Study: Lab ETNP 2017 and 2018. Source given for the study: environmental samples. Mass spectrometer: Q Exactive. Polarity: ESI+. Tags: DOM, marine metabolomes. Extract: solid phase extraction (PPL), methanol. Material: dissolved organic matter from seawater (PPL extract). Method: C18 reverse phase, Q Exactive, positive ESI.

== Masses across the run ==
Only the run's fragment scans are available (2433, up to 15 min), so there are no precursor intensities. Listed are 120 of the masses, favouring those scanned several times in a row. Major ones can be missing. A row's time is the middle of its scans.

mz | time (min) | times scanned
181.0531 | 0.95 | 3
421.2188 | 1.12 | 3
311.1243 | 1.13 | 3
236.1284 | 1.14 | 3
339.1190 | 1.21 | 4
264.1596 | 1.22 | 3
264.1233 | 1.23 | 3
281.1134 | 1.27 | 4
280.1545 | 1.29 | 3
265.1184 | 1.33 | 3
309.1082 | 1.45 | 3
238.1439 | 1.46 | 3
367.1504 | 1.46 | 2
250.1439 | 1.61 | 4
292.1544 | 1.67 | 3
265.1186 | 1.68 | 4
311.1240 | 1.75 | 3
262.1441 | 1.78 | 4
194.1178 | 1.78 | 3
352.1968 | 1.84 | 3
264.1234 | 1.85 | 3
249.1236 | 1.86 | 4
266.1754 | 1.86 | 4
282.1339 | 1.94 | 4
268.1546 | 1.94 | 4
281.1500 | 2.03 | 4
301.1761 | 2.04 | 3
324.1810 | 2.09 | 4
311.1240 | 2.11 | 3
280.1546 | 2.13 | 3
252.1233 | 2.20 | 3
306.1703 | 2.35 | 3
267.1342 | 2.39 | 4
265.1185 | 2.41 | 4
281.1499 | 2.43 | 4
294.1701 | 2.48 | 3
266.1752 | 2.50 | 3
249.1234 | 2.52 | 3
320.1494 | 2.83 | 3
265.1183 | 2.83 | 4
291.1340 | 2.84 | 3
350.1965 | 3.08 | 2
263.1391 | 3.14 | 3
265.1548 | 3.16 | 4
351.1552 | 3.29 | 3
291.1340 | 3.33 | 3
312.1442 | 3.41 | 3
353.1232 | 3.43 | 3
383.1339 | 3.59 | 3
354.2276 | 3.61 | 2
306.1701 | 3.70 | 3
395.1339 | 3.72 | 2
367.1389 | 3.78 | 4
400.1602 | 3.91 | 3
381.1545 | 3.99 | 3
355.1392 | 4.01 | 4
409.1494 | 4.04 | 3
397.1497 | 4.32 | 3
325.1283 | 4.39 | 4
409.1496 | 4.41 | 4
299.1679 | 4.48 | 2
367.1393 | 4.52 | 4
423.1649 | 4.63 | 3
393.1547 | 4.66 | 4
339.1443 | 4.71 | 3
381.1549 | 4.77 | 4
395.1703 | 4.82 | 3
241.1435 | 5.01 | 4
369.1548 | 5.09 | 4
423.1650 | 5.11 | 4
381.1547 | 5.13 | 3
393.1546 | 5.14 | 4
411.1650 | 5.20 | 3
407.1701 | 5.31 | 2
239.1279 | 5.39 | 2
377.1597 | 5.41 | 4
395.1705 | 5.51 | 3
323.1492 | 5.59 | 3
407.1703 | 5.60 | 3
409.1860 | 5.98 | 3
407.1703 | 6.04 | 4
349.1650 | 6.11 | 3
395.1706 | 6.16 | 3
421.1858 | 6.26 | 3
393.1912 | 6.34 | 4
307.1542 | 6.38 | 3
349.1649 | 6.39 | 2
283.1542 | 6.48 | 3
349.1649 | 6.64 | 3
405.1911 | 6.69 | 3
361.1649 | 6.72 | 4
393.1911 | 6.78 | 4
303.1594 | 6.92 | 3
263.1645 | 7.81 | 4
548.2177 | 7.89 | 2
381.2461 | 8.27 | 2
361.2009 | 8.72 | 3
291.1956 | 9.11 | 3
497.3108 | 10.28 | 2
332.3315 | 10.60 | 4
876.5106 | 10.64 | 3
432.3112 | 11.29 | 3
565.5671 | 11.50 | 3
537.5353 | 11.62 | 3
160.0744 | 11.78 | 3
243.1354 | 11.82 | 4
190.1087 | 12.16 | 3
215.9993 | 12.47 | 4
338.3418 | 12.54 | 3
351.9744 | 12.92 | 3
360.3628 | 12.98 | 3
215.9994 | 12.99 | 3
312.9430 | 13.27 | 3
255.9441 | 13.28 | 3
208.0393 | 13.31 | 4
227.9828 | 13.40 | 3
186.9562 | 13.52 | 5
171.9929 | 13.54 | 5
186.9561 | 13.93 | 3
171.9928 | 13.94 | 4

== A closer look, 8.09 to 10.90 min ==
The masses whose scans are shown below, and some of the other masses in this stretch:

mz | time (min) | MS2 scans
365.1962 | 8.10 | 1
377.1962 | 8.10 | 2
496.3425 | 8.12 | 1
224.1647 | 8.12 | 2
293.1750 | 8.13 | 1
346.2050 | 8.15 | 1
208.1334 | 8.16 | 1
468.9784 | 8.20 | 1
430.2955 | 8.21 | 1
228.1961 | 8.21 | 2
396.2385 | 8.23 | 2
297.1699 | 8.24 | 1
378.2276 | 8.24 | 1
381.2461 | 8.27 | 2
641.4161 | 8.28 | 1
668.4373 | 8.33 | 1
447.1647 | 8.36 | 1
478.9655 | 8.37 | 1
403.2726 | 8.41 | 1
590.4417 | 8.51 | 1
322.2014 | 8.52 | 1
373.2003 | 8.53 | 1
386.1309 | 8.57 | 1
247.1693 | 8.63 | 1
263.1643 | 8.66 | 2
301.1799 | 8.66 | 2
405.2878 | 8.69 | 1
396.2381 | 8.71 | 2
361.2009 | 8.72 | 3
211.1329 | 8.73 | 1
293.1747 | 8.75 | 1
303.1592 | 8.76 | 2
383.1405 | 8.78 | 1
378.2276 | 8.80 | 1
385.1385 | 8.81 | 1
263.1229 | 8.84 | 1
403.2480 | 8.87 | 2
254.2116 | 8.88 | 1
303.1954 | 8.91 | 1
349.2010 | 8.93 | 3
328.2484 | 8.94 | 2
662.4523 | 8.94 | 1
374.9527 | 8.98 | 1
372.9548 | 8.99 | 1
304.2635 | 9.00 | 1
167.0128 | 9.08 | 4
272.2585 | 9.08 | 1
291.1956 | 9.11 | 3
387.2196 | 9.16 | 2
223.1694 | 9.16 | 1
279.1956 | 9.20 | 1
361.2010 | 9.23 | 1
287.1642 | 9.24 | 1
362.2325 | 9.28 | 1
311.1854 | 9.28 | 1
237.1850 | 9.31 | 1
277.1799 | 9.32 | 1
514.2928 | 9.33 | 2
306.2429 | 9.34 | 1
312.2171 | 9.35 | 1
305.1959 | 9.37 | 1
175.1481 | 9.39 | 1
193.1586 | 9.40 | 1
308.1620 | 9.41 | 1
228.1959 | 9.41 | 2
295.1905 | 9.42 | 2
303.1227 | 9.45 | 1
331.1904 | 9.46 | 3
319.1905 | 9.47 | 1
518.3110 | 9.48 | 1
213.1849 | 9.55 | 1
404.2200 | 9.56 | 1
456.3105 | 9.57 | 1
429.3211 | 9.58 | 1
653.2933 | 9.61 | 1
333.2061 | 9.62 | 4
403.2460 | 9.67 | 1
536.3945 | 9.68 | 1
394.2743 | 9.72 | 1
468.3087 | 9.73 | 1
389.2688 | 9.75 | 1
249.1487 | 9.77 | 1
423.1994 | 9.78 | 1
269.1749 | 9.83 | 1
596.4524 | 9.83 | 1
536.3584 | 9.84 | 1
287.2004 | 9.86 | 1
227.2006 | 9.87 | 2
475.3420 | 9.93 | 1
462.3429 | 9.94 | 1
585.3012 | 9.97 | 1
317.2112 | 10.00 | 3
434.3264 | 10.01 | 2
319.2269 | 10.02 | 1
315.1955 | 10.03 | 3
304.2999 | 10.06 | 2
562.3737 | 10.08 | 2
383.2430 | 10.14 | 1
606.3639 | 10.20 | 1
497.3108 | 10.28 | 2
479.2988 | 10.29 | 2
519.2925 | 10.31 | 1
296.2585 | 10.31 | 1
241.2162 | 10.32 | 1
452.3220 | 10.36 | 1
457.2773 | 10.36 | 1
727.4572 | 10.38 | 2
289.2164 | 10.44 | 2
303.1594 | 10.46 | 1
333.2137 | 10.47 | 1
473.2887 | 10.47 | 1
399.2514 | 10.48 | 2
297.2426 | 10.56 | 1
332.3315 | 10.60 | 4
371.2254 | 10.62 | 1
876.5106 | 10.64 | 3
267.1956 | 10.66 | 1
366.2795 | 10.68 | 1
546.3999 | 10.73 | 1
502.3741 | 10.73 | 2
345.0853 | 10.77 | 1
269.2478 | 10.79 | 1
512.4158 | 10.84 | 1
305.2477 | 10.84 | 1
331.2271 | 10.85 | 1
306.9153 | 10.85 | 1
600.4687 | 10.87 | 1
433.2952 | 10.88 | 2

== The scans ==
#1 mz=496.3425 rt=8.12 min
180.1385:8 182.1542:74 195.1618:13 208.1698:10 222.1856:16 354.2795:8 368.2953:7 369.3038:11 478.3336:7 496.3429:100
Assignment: Ion formula C31H46NO4+; adduct and structure open.
Fragment ions:
- 496.3429: C31H46NO4+ precursor
- 478.3336: C31H44NO3+ (loss of H2O)
- 369.3038: C25H39NO+•
- 368.2953: C25H38NO+
- 354.2795: C24H36NO+
- 222.1856: C14H24NO+
- 208.1698: C13H22NO+
- 182.1542: C11H20NO+
- 180.1385: C11H18NO+

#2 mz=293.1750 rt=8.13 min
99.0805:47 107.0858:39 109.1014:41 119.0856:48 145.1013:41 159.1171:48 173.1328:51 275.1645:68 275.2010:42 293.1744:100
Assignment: Ion formula C17H25O4+; adduct and structure open.
Fragment ions:
- 293.1744: C17H25O4+ precursor
- 275.1645: C17H23O3+ (loss of H2O)
- 173.1328: C13H17+
- 159.1171: C12H15+
- 119.0856: C9H11+
- 109.1014: C8H13+
- 107.0858: C8H11+
- 99.0805: C6H11O+

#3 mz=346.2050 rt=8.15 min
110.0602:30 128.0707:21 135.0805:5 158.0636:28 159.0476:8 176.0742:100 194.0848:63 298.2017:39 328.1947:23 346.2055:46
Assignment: Best ion formula, uncertain: C17H32NO4S+.
Fragment ions:
- 346.2055: C17H32NO4S+ precursor
- 328.1947: C17H30NO3S+ (loss of H2O)
- 298.2017: C16H28NO4+ (loss of CH4S)
- 194.0848: C7H16NO3S+
- 176.0742: C7H14NO2S+
- 159.0476: C7H11O2S+
- 158.0636: C7H12NOS+
- 135.0805: C9H11O+
- 128.0707: C6H10NO2+
- 110.0602: C6H8NO+

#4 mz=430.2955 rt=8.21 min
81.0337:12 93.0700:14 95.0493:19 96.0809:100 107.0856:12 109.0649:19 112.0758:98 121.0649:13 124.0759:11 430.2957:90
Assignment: Ion formula C26H40NO4+; adduct and structure open.
Fragment ions:
- 430.2957: C26H40NO4+ precursor
- 124.0759: C7H10NO+
- 121.0649: C8H9O+
- 112.0758: C6H10NO+
- 109.0649: C7H9O+
- 107.0856: C8H11+
- 96.0809: C6H10N+
- 95.0493: C6H7O+
- 93.0700: C7H9+
- 81.0337: C5H5O+

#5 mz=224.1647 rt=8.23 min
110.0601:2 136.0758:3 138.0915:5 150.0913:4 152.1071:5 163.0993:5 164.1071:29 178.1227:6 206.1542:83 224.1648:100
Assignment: Ion C13H22NO2+, likely [M+H]+ of C13H21NO2; structure open.
Fragment ions:
- 224.1648: C13H22NO2+ precursor
- 206.1542: C13H20NO+ (loss of H2O)
- 178.1227: C11H16NO+ (loss of C2H6O)
- 164.1071: C10H14NO+ (loss of C3H8O)
- 152.1071: C9H14NO+ (loss of C4H8O)
- 150.0913: C9H12NO+ (loss of C4H10O)
- 138.0915: C8H12NO+ (loss of C5H10O)

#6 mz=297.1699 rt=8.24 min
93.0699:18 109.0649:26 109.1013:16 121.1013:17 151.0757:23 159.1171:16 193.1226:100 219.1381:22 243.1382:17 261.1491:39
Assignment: Ion formula C16H25O5+; adduct and structure open.
Fragment ions:
- 261.1491: C16H21O3+ (loss of 2 H2O)
- 243.1382: C16H19O2+ (loss of 3 H2O)
- 219.1381: C14H19O2+ (loss of C2H6O3)
- 193.1226: C12H17O2+
- 159.1171: C12H15+
- 151.0757: C9H11O2+
- 109.1013: C8H13+
- 109.0649: C7H9O+
- 93.0699: C7H9+

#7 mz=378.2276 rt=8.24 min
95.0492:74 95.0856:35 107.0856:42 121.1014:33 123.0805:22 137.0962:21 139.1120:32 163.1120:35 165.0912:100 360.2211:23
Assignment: Ion formula C21H32NO5+; adduct and structure open.
Fragment ions:
- 165.0912: C10H13O2+
- 163.1120: C11H15O+
- 139.1120: C9H15O+
- 137.0962: C9H13O+
- 123.0805: C8H11O+
- 107.0856: C8H11+
- 95.0856: C7H11+
- 95.0492: C6H7O+

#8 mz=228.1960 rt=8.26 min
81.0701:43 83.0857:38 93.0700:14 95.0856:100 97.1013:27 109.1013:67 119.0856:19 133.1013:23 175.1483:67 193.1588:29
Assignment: Ion formula C13H26NO2+; adduct and structure open. Class: Fatty Acyls.
Fragment ions:
- 193.1588: C13H21O+ (loss of H2O + NH3)
- 175.1483: C13H19+ (loss of 2 H2O + NH3)
- 119.0856: C9H11+
- 109.1013: C8H13+
- 97.1013: C7H13+
- 95.0856: C7H11+
- 93.0700: C7H9+
- 83.0857: C6H11+
- 81.0701: C6H9+

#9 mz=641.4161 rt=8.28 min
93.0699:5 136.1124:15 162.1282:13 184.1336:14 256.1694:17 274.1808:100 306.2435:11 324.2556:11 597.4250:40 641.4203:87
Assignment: Best ion formula, uncertain: C37H57N2O7+.
Fragment ions:
- 641.4203: C37H57N2O7+ precursor
- 597.4250: C36H57N2O5+ (loss of CO2)
- 324.2556: C22H32N2+•
- 306.2435: C19H32NO2+
- 274.1808: C17H24NO2+
- 256.1694: C17H22NO+
- 184.1336: C10H18NO2+
- 162.1282: C11H16N+
- 136.1124: C9H14N+
- 93.0699: C7H9+

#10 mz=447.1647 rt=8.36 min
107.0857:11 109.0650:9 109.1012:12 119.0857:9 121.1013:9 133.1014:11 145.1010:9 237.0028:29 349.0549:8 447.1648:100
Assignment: Best ion formula, uncertain: C23H27O9+.
Fragment ions:
- 447.1648: C23H27O9+ precursor
- 349.0549: C16H13O9+ (loss of C7H14)
- 119.0857: C9H11+
- 109.1012: C8H13+
- 109.0650: C7H9O+
- 107.0857: C8H11+

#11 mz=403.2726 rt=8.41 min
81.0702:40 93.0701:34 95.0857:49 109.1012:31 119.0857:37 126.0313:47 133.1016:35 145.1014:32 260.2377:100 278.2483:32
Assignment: By mass alone: 119.0857 C9H11+, 109.1012 C8H13+, 95.0857 C7H11+, 93.0701 C7H9+, 81.0702 C6H9+. No confident formula. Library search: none.

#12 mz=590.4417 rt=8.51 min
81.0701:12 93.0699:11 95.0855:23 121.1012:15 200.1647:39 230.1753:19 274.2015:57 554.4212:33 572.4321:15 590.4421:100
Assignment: Ion formula C35H60NO6+; adduct and structure open.
Fragment ions:
- 590.4421: C35H60NO6+ precursor
- 572.4321: C35H58NO5+ (loss of H2O)
- 554.4212: C35H56NO4+ (loss of 2 H2O)
- 274.2015: C14H28NO4+
- 230.1753: C12H24NO3+
- 200.1647: C11H22NO2+
- 95.0855: C7H11+
- 93.0699: C7H9+
- 81.0701: C6H9+

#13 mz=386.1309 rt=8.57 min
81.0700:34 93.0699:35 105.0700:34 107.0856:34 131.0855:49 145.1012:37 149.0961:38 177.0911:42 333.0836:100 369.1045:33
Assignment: Neutral losses: NH3 to 369.1045. By mass alone: 149.0961 C10H13O+, 131.0855 C10H11+, 107.0856 C8H11+, 105.0700 C8H9+, 93.0699 C7H9+, 81.0700 C6H9+. Formula candidates: C20H18F2N3O3+, score 0.10. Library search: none.

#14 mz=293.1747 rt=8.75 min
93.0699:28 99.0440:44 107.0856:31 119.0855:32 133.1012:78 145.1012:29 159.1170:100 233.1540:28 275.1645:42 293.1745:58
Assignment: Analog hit: Burrodin | C=C1C(=O)OC2CC(C)C3C(O)CC(=O)C3(C)CC12 | [M+H]+ | delta +28.0313 | +C2H4. That gives C17H24O4 ([M+H]+). The scaffold is a hypothesis.
Fragment ions:
- 293.1745: C17H25O4+ precursor
- 275.1645: C17H23O3+ (loss of H2O)
- 233.1540: C15H21O2+ (loss of C2H4O2)
- 159.1170: C12H15+
- 119.0855: C9H11+
- 107.0856: C8H11+
- 93.0699: C7H9+

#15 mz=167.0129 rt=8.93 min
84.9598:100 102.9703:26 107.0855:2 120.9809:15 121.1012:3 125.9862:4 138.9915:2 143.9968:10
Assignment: Reads as inorganic or metal-containing ion.

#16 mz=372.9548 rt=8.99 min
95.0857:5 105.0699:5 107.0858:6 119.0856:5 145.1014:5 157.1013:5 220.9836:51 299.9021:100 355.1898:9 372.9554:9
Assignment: Ion C13H15Br2N2O+, likely [M+H]+ of C13H14Br2N2O; structure open. Class: Indoles and derivatives.
Fragment ions:
- 372.9554: C13H15Br2N2O+ precursor
- 299.9021: C10H8Br2N+ (loss of C3H7NO)
- 220.9836: C10H8BrN+•
- 157.1013: C12H13+
- 119.0856: C9H11+
- 107.0858: C8H11+
- 105.0699: C8H9+
- 95.0857: C7H11+

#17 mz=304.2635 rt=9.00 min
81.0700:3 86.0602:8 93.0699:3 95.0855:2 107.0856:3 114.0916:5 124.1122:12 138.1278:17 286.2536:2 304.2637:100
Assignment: Ion C20H34NO+, likely [M+H]+ of C20H33NO; structure open.
Fragment ions:
- 304.2637: C20H34NO+ precursor
- 286.2536: C20H32N+ (loss of H2O)
- 138.1278: C9H16N+
- 124.1122: C8H14N+
- 114.0916: C6H12NO+
- 107.0856: C8H11+
- 95.0855: C7H11+
- 93.0699: C7H9+
- 86.0602: C4H8NO+
- 81.0700: C6H9+

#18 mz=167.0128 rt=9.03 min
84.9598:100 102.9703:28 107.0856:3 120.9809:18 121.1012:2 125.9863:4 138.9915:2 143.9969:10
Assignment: Reads as inorganic or metal-containing ion.

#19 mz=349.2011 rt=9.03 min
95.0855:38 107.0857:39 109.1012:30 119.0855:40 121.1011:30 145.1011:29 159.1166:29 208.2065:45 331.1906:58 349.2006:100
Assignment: Ion C20H29O5+, likely [M+H]+ of C20H28O5; structure open.
Fragment ions:
- 349.2006: C20H29O5+ precursor
- 331.1906: C20H27O4+ (loss of H2O)
- 159.1166: C12H15+
- 119.0855: C9H11+
- 109.1012: C8H13+
- 107.0857: C8H11+
- 95.0855: C7H11+

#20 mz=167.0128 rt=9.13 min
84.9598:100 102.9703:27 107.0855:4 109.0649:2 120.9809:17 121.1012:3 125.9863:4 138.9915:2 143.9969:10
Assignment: Reads as inorganic or metal-containing ion.

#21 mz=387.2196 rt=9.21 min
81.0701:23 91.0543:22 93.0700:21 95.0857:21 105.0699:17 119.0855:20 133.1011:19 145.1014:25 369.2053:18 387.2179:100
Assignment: Formula candidates: C20H35O5S+, score 0.83; C23H32ClN2O+, score 0.10. Under C20H35O5S+: assigned product ions: 119.0855 C9H11+, 105.0699 C8H9+, 95.0857 C7H11+, 93.0700 C7H9+, 91.0543 C7H7+, 81.0701 C6H9+. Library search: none.

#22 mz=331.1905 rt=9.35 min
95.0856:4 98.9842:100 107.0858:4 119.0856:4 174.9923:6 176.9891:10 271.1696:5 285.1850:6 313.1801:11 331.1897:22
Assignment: Ion formula C20H27O4+; adduct and structure open. Much of the strong signal is not assigned to this ion.

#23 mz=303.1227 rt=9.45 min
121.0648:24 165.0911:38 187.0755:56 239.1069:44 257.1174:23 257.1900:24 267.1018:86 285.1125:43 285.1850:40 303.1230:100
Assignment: Ion formula C17H19O5+; adduct and structure open.
Fragment ions:
- 303.1230: C17H19O5+ precursor
- 285.1125: C17H17O4+ (loss of H2O)
- 267.1018: C17H15O3+ (loss of 2 H2O)
- 257.1174: C16H17O3+ (loss of CH2O2)
- 239.1069: C16H15O2+ (loss of CH2O2 + H2O)
- 187.0755: C12H11O2+
- 165.0911: C10H13O2+
- 121.0648: C8H9O+

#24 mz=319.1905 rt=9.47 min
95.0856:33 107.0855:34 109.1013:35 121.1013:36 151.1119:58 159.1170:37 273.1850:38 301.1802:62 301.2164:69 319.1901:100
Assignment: Ion formula C19H27O4+; adduct and structure open.
Fragment ions:
- 319.1901: C19H27O4+ precursor
- 301.1802: C19H25O3+ (loss of H2O)
- 273.1850: C18H25O2+ (loss of CH2O2)
- 159.1170: C12H15+
- 151.1119: C10H15O+
- 109.1013: C8H13+
- 107.0855: C8H11+
- 95.0856: C7H11+

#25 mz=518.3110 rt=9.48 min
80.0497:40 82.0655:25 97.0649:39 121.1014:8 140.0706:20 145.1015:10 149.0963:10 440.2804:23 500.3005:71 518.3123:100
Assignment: Ion formula C29H44NO7+; adduct and structure open.
Fragment ions:
- 518.3123: C29H44NO7+ precursor
- 500.3005: C29H42NO6+ (loss of H2O)
- 440.2804: C27H38NO4+ (loss of C2H6O3)
- 149.0963: C10H13O+
- 140.0706: C7H10NO2+
- 97.0649: C6H9O+
- 82.0655: C5H8N+
- 80.0497: C5H6N+

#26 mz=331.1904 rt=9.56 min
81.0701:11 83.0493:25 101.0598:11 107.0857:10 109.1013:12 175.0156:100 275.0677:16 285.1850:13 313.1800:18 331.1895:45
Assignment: Ion formula C20H27O4+; adduct and structure open.

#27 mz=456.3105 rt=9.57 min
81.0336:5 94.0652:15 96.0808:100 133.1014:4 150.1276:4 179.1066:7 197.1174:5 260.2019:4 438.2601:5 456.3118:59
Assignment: Ion formula C28H42NO4+; adduct and structure open.
Fragment ions:
- 456.3118: C28H42NO4+ precursor
- 260.2019: C17H26NO+
- 197.1174: C11H17O3+
- 179.1066: C11H15O2+
- 150.1276: C10H16N+
- 96.0808: C6H10N+
- 94.0652: C6H8N+
- 81.0336: C5H5O+

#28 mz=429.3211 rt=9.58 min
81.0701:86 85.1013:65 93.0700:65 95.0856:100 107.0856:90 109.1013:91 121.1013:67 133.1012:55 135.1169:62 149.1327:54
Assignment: Formula only (level 4): C24H44O6, [M+H]+.
Fragment ions:
- 149.1327: C11H17+
- 135.1169: C10H15+
- 109.1013: C8H13+
- 107.0856: C8H11+
- 95.0856: C7H11+
- 93.0700: C7H9+
- 85.1013: C6H13+
- 81.0701: C6H9+

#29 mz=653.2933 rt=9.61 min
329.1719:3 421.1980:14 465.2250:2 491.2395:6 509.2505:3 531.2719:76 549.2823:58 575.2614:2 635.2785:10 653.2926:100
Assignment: Ion C34H46NaO11+, likely [M+Na]+ of C34H46O11; structure open.
Fragment ions:
- 653.2926: C34H46NaO11+ precursor
- 549.2823: C31H42NaO7+
- 531.2719: C31H40NaO6+
- 491.2395: C28H36NaO6+
- 421.1980: C24H30NaO5+
- 329.1719: C18H26NaO4+

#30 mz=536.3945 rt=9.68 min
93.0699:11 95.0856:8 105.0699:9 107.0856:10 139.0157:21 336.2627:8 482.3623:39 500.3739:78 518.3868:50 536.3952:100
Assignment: Ion C31H54NO6+, likely [M+H]+ of C31H53NO6; structure open.
Fragment ions:
- 536.3952: C31H54NO6+ precursor
- 500.3739: C31H50NO4+ (loss of 2 H2O)
- 482.3623: C31H48NO3+ (loss of 3 H2O)
- 107.0856: C8H11+
- 105.0699: C8H9+
- 95.0856: C7H11+
- 93.0699: C7H9+

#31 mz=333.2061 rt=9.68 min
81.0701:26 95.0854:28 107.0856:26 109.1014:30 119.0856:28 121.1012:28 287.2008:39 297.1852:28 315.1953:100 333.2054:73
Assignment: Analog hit: 3,8,12,16-tetramethyl-7,18-dioxatricyclo[13.3.0.06,8]octadeca-2,11,15-trien-17-one | CC1=CCCC2(C)OC2CCC(C)=CC2OC(=O)C(C)=C2CC1 | [M+H]+ | delta +15.9949 | +O. Ion C20H29O4+, neutral C20H28O4. The scaffold is a hypothesis.
Fragment ions:
- 333.2054: C20H29O4+ precursor
- 315.1953: C20H27O3+ (loss of H2O)
- 297.1852: C20H25O2+ (loss of 2 H2O)
- 287.2008: C19H27O2+ (loss of CH2O2)
- 119.0856: C9H11+
- 109.1014: C8H13+
- 107.0856: C8H11+
- 95.0854: C7H11+
- 81.0701: C6H9+

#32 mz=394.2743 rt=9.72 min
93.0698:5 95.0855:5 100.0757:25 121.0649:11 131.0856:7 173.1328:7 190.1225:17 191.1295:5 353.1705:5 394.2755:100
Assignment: Best ion formula, uncertain: C26H36NO2+. This ion alone may not settle the call.
Fragment ions:
- 394.2755: C26H36NO2+ precursor
- 190.1225: C12H16NO+
- 173.1328: C13H17+
- 131.0856: C10H11+
- 121.0649: C8H9O+
- 100.0757: C5H10NO+
- 95.0855: C7H11+
- 93.0698: C7H9+

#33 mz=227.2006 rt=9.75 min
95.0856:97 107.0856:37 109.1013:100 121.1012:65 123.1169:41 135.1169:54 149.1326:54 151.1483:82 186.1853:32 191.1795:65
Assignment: Ion formula C14H27O2+; adduct and structure open.
Fragment ions:
- 191.1795: C14H23+ (loss of 2 H2O)
- 151.1483: C11H19+ (loss of C3H8O2)
- 149.1326: C11H17+
- 123.1169: C9H15+
- 109.1013: C8H13+
- 107.0856: C8H11+
- 95.0856: C7H11+

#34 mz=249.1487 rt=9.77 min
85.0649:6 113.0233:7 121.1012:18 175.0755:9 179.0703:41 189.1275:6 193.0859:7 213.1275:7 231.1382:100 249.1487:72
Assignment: Ion C15H21O3+, likely [M+H]+ of C15H20O3; structure open.
Fragment ions:
- 249.1487: C15H21O3+ precursor
- 231.1382: C15H19O2+ (loss of H2O)
- 213.1275: C15H17O+ (loss of 2 H2O)
- 193.0859: C11H13O3+ (loss of C4H8)
- 189.1275: C13H17O+ (loss of C2H4O2)
- 179.0703: C10H11O3+ (loss of C5H10)
- 175.0755: C11H11O2+ (loss of C4H10O)
- 113.0233: C5H5O3+
- 85.0649: C5H9O+

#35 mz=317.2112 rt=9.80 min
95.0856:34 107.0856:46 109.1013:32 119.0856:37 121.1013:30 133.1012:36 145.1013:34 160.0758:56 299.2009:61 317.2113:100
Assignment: Ion formula C20H29O3+; adduct and structure open.
Ranked candidates for C20H28O3 [M+H]+:
- CC1=CCCC2(C)OC2CCC(C)=CC2OC(=O)C(C)=C2CC1: 0.08
- Koumbalone A, CC1=CC(=O)C(O)C(C)=CCC(=O)C(C)=CC2C(CC1)C2(C)C: 0.04
- not listed: 0.88
Fragment ions:
- 317.2113: C20H29O3+ precursor
- 299.2009: C20H27O2+ (loss of H2O)
- 119.0856: C9H11+
- 109.1013: C8H13+
- 107.0856: C8H11+
- 95.0856: C7H11+

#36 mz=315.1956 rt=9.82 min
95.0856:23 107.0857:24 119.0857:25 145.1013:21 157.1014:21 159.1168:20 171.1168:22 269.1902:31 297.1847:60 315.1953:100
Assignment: Level 3: related to the [M+H]+ ion of 3,8,12,16-tetramethyl-7,18-dioxatricyclo[13.3.0.06,8]octadeca-2,11,15-trien-17-one, CC1=CCCC2(C)OC2CCC(C)=CC2OC(=O)C(C)=C2CC1, with -H2 (-2.0157 Da). Formula C20H26O3, [M+H]+. The formula is firmer than the structure.
Fragment ions:
- 315.1953: C20H27O3+ precursor
- 297.1847: C20H25O2+ (loss of H2O)
- 269.1902: C19H25O+ (loss of CH2O2)
- 171.1168: C13H15+
- 159.1168: C12H15+
- 157.1014: C12H13+
- 119.0857: C9H11+
- 107.0857: C8H11+
- 95.0856: C7H11+

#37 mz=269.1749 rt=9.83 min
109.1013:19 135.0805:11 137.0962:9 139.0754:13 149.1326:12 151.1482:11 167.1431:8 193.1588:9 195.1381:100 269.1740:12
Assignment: Ion C15H25O4+, likely [M+H]+ of C15H24O4; structure open.
Fragment ions:
- 269.1740: C15H25O4+ precursor
- 195.1381: C12H19O2+ (loss of C3H6O2)
- 193.1588: C13H21O+ (loss of C2H4O3)
- 167.1431: C11H19O+
- 151.1482: C11H19+
- 149.1326: C11H17+
- 139.0754: C8H11O2+
- 137.0962: C9H13O+
- 135.0805: C9H11O+
- 109.1013: C8H13+

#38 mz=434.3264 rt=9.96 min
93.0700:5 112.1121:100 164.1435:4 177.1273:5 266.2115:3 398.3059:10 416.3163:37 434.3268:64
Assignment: Ion formula C26H44NO4+; adduct and structure open. Class: Steroids and steroid derivatives.
Fragment ions:
- 434.3268: C26H44NO4+ precursor
- 416.3163: C26H42NO3+ (loss of H2O)
- 398.3059: C26H40NO2+ (loss of 2 H2O)
- 177.1273: C12H17O+
- 112.1121: C7H14N+
- 93.0700: C7H9+

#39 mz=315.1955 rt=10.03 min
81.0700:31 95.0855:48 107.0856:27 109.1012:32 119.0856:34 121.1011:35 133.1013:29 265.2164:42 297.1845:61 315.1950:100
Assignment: Ion formula C20H27O3+; adduct and structure open.
Fragment ions:
- 315.1950: C20H27O3+ precursor
- 297.1845: C20H25O2+ (loss of H2O)
- 119.0856: C9H11+
- 109.1012: C8H13+
- 107.0856: C8H11+
- 95.0855: C7H11+
- 81.0700: C6H9+

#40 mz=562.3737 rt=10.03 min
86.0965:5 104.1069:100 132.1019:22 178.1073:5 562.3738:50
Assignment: [M+H]+ of C32H51NO7; a weak lead is LDGCC 22:6, CCC=CCC=CCC=CCC=CCC=CCC=CCCC(=O)OCC(O)COC(OCC[N+](C)(C)C)C(=O)[O-] or something close to it. Class: Glycerolipids.
Fragment ions:
- 562.3738: C32H52NO7+ precursor
- 178.1073: C7H16NO4+
- 132.1019: C6H14NO2+
- 104.1069: C5H14NO+
- 86.0965: C5H12N+

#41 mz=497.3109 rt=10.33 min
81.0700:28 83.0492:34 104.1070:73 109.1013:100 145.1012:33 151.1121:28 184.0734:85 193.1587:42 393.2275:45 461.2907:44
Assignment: Neutral losses: 2 H2O to 461.2907. By mass alone: 151.1121 C10H15O+, 109.1013 C8H13+, 104.1070 C5H14NO+, 83.0492 C5H7O+, 81.0700 C6H9+. No confident formula. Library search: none.

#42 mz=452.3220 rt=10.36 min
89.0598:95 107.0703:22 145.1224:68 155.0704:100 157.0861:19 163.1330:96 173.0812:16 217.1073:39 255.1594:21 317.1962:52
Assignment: Tentatively Bis[2-(2-butoxyethoxy)ethyl] hexandioate, CCCCOCCOCCOC(=O)CCCCC(=O)OCCOCCOCCCC (C22H42O8, [M+NH4]+).
Ranked candidates for C22H42O8 [M+NH4]+:
- Bis[2-(2-butoxyethoxy)ethyl] hexandioate, CCCCOCCOCCOC(=O)CCCCC(=O)OCCOCCOCCCC: 0.70
- bis[2-(2-butoxyethoxy)ethyl] 2-propylpropanedioate, CCCCOCCOCCOC(=O)C(CCC)C(=O)OCCOCCOCCCC: 0.03
- not listed: 0.27
Fragment ions:
- 217.1073: C10H17O5+
- 173.0812: C8H13O4+
- 163.1330: C8H19O3+
- 157.0861: C8H13O3+
- 155.0704: C8H11O3+
- 145.1224: C8H17O2+
- 107.0703: C4H11O3+
- 89.0598: C4H9O2+

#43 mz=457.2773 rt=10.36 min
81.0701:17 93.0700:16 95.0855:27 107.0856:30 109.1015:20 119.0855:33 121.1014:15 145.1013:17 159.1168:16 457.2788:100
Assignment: Comes out with scan 42, and the two masses fit one molecule, C22H42O8, as [M+NH4]+ there and [M+Na]+ here. The ion is then C22H42NaO8+.
Fragment ions:
- 457.2788: C22H42NaO8+ precursor
- 159.1168: C12H15+
- 119.0855: C9H11+
- 109.1015: C8H13+
- 107.0856: C8H11+
- 95.0855: C7H11+
- 93.0700: C7H9+
- 81.0701: C6H9+

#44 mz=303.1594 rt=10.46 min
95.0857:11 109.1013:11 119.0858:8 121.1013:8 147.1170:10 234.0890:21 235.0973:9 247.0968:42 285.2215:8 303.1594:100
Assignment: Ion C18H23O4+, likely [M+H]+ of C18H22O4; structure open.
Fragment ions:
- 303.1594: C18H23O4+ precursor
- 247.0968: C14H15O4+ (loss of C4H8)
- 235.0973: C13H15O4+ (loss of C5H8)
- 234.0890: C13H14O4+•
- 147.1170: C11H15+
- 119.0858: C9H11+
- 109.1013: C8H13+
- 95.0857: C7H11+

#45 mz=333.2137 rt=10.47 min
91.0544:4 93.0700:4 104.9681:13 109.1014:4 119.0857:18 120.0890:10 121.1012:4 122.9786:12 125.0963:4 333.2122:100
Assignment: By mass alone: 125.0963 C8H13O+, 119.0857 C9H11+, 109.1014 C8H13+, 93.0700 C7H9+, 91.0544 C7H7+. No confident formula. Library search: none.

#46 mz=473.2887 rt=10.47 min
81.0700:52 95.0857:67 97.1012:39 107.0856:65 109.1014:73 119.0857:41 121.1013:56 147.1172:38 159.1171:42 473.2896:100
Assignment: Best ion formula, uncertain: C26H42NaO6+. This ion alone may not settle the call.
Fragment ions:
- 473.2896: C26H42NaO6+ precursor
- 159.1171: C12H15+
- 147.1172: C11H15+
- 119.0857: C9H11+
- 109.1014: C8H13+
- 107.0856: C8H11+
- 97.1012: C7H13+
- 95.0857: C7H11+
- 81.0700: C6H9+

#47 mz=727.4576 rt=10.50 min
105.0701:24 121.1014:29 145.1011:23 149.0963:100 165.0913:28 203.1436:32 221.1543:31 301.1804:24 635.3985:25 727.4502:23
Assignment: [M+Na]+ of C37H68O12; a weak lead is CCCCCCCCCc1ccc(OCCOCCOCCOCCOCCOCCOCCOCCOCCOCCOCCO)cc1 or something close to it. This ion alone may not settle the call.
Fragment ions:
- 301.1804: C19H25O3+
- 221.1543: C14H21O2+
- 203.1436: C14H19O+
- 165.0913: C10H13O2+
- 149.0963: C10H13O+
- 105.0701: C8H9+

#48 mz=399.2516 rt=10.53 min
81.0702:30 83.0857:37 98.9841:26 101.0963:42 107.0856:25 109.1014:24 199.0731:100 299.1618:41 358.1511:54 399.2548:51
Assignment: By mass alone: 109.1014 C8H13+, 107.0856 C8H11+, 101.0963 C6H13O+, 83.0857 C6H11+, 81.0702 C6H9+. No confident formula. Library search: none.

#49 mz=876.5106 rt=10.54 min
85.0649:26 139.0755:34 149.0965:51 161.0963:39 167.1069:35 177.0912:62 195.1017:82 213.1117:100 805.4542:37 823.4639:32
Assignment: [M+NH4]+ of C47H70O14; a weak lead is CC1=CC(C)CC2(C)CCC(O2)C23CCC(C)(CC(O2)C2OC(C)(CC2=O)C2OC4(CCCC(O4)C(C)C(=O)OC4CC(C5(O)OCCC(C)C5O)OC4C=C1)CCC2O)O3 or something close to it.
Fragment ions:
- 823.4639: C47H67O12+ (loss of 2 H2O + NH3)
- 805.4542: C47H65O11+
- 213.1117: C11H17O4+
- 195.1017: C11H15O3+
- 177.0912: C11H13O2+
- 167.1069: C10H15O2+
- 161.0963: C11H13O+
- 149.0965: C10H13O+
- 139.0755: C8H11O2+
- 85.0649: C5H9O+

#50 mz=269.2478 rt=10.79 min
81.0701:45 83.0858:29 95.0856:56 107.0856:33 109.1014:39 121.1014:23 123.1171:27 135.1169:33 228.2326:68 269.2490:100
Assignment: Ion formula C17H33O2+; adduct and structure open.
Fragment ions:
- 269.2490: C17H33O2+ precursor
- 135.1169: C10H15+
- 123.1171: C9H15+
- 109.1014: C8H13+
- 107.0856: C8H11+
- 95.0856: C7H11+
- 83.0858: C6H11+
- 81.0701: C6H9+

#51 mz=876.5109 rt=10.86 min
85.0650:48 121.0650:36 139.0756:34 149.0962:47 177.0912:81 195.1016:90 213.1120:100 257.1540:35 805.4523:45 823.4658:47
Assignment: [M+NH4]+ of C47H70O14; a weak lead is CC1=CC(C)CC2(C)CCC(O2)C23CCC(C)(CC(O2)C2OC(C)(CC2=O)C2OC4(CCCC(O4)C(C)C(=O)OC4CC(C5(O)OCCC(C)C5O)OC4C=C1)CCC2O)O3 or something close to it.
Fragment ions:
- 823.4658: C47H67O12+ (loss of 2 H2O + NH3)
- 805.4523: C47H65O11+
- 257.1540: C17H21O2+
- 213.1120: C11H17O4+
- 195.1016: C11H15O3+
- 177.0912: C11H13O2+
- 149.0962: C10H13O+
- 139.0756: C8H11O2+
- 121.0650: C8H9O+
- 85.0650: C5H9O+

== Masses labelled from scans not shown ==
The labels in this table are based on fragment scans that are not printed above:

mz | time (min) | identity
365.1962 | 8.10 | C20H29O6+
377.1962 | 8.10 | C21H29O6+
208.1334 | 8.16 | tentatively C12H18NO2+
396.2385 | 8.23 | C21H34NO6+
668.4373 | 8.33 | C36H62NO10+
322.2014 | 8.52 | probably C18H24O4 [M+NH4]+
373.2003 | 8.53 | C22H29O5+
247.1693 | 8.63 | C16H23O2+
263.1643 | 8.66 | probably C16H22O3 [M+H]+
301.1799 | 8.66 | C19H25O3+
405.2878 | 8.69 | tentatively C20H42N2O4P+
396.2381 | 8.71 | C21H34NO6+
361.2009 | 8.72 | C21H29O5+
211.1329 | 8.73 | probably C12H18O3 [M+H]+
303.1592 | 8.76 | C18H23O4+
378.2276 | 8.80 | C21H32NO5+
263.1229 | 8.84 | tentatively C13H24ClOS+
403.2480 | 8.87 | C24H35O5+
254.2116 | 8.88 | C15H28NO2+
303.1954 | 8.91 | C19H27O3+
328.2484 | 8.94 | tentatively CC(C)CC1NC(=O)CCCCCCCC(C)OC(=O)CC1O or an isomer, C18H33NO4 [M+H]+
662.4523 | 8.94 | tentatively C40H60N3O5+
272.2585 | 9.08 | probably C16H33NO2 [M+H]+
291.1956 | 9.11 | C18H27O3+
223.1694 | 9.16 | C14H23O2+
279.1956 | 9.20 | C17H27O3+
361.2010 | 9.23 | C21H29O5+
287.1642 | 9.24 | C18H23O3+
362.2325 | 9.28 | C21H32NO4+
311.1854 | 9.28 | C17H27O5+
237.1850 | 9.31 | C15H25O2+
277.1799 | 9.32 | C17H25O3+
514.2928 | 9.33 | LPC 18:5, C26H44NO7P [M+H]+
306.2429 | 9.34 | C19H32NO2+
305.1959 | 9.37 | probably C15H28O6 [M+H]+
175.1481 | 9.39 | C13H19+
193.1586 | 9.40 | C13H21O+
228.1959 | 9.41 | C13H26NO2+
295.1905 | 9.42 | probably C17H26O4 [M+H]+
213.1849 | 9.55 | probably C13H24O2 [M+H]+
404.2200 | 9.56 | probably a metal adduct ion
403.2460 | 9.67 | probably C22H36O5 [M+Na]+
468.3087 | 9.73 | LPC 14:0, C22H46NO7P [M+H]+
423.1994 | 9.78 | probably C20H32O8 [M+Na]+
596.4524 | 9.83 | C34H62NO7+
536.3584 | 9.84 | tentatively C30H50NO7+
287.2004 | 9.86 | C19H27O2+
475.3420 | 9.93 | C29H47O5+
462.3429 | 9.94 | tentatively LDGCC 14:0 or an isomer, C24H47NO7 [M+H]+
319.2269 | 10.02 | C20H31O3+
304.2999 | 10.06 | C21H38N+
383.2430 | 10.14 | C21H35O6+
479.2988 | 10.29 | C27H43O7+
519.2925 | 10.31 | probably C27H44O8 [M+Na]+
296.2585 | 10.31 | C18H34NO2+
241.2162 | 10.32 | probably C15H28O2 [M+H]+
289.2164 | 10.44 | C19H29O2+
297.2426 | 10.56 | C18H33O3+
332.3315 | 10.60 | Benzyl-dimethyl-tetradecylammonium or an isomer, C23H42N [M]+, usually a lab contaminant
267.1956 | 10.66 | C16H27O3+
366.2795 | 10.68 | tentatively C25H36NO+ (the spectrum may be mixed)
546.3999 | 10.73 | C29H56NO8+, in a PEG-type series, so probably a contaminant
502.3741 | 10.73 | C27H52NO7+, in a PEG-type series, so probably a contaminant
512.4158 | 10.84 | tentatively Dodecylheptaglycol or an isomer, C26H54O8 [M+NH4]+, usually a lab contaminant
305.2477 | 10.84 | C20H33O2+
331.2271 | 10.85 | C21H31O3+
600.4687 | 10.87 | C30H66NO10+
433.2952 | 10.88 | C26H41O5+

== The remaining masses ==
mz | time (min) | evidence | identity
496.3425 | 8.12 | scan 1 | C31H46NO4+
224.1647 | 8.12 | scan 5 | probably C13H21NO2 [M+H]+
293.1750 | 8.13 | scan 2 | C17H25O4+
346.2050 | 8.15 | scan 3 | tentatively C17H32NO4S+
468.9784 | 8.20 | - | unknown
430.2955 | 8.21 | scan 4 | C26H40NO4+
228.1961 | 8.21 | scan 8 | C13H26NO2+
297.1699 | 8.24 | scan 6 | C16H25O5+
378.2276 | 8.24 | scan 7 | C21H32NO5+
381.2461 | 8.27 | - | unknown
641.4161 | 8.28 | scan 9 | tentatively C37H57N2O7+
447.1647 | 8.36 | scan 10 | tentatively C23H27O9+
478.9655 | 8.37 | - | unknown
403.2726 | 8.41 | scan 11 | unknown
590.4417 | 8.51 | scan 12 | C35H60NO6+
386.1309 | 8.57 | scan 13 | unknown
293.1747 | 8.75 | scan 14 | probably C17H24O4 [M+H]+
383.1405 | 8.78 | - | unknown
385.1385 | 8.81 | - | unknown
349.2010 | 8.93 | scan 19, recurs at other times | probably C20H28O5 [M+H]+ (perhaps background, or a peak's tail)
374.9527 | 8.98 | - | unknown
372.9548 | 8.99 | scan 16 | probably C13H14Br2N2O [M+H]+
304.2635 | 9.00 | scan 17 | probably C20H33NO [M+H]+
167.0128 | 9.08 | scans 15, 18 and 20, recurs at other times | probably an inorganic or metal-containing ion (perhaps background, or a peak's tail)
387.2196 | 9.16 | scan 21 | unknown
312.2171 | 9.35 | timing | probably [M+NH4]+ of the molecule that gives 295.1905 (C17H26O4)
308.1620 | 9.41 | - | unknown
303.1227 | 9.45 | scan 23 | C17H19O5+
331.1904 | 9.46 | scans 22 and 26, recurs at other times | probably C20H27O4+ (the spectrum may be mixed) (perhaps background, or a peak's tail)
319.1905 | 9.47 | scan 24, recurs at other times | C19H27O4+ (perhaps background, or a peak's tail)
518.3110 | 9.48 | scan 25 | C29H44NO7+
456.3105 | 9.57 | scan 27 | C28H42NO4+
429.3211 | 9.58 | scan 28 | probably C24H44O6 [M+H]+
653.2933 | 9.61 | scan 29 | probably C34H46O11 [M+Na]+
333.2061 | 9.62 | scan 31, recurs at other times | probably C20H28O4 [M+H]+ (perhaps background, or a peak's tail)
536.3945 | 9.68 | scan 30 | probably C31H53NO6 [M+H]+
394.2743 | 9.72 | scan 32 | tentatively C26H36NO2+
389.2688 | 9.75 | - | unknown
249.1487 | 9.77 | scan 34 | probably C15H20O3 [M+H]+
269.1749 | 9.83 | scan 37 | probably C15H24O4 [M+H]+
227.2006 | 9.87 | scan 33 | C14H27O2+
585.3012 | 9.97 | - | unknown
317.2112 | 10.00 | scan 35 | C20H29O3+
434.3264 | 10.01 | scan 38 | C26H44NO4+
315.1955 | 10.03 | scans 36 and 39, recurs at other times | probably C20H26O3 [M+H]+ (perhaps background, or a peak's tail)
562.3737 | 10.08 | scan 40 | tentatively LDGCC 22:6 or an isomer, C32H51NO7 [M+H]+
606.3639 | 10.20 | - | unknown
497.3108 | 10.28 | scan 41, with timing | probably [M+H]+ of the molecule that gives 519.2925 (C27H44O8)
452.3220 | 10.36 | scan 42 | tentatively Bis[2-(2-butoxyethoxy)ethyl] hexandioate, C22H42O8 [M+NH4]+, usually a lab contaminant
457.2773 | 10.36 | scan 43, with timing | probably [M+Na]+ of the molecule that gives 452.3220 (tentatively Bis[2-(2-butoxyethoxy)ethyl] hexandioate), usually a lab contaminant
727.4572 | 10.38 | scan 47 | tentatively CCCCCCCCCc1ccc(OCCOCCOCCOCCOCCOCCOCCOCCOCCOCCOCCO)cc1 or an isomer, C37H68O12 [M+Na]+, usually a lab contaminant
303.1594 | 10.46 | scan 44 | probably C18H22O4 [M+H]+
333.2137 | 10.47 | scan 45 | unknown
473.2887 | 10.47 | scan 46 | tentatively C26H42NaO6+
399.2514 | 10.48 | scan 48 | unknown
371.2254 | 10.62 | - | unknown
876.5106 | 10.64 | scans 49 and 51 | tentatively CC1=CC(C)CC2(C)CCC(O2)C23CCC(C)(CC(O2)C2OC(C)(CC2=O)C2OC4(CCCC(O4)C(C)C(=O)OC4CC(C5(O)OCCC(C)C5O)OC4C=C1)CCC2O)O3 or an isomer, C47H70O14 [M+NH4]+
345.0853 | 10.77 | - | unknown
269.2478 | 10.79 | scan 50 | C17H33O2+
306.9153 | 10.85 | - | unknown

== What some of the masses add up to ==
- At 9.42 min, 2 masses probably come from one molecule, C17H26O4: 295.1905 [M+H]+ and 312.2171 [M+NH4]+.
- At 10.31 min, 2 masses probably come from one molecule, C27H44O8: 519.2925 [M+Na]+ and 497.3108 [M+H]+.
- At 10.36 min, 2 masses probably come from one molecule, tentatively Bis[2-(2-butoxyethoxy)ethyl] hexandioate (C22H42O8), usually a lab contaminant: 452.3220 [M+NH4]+ and 457.2773 [M+Na]+.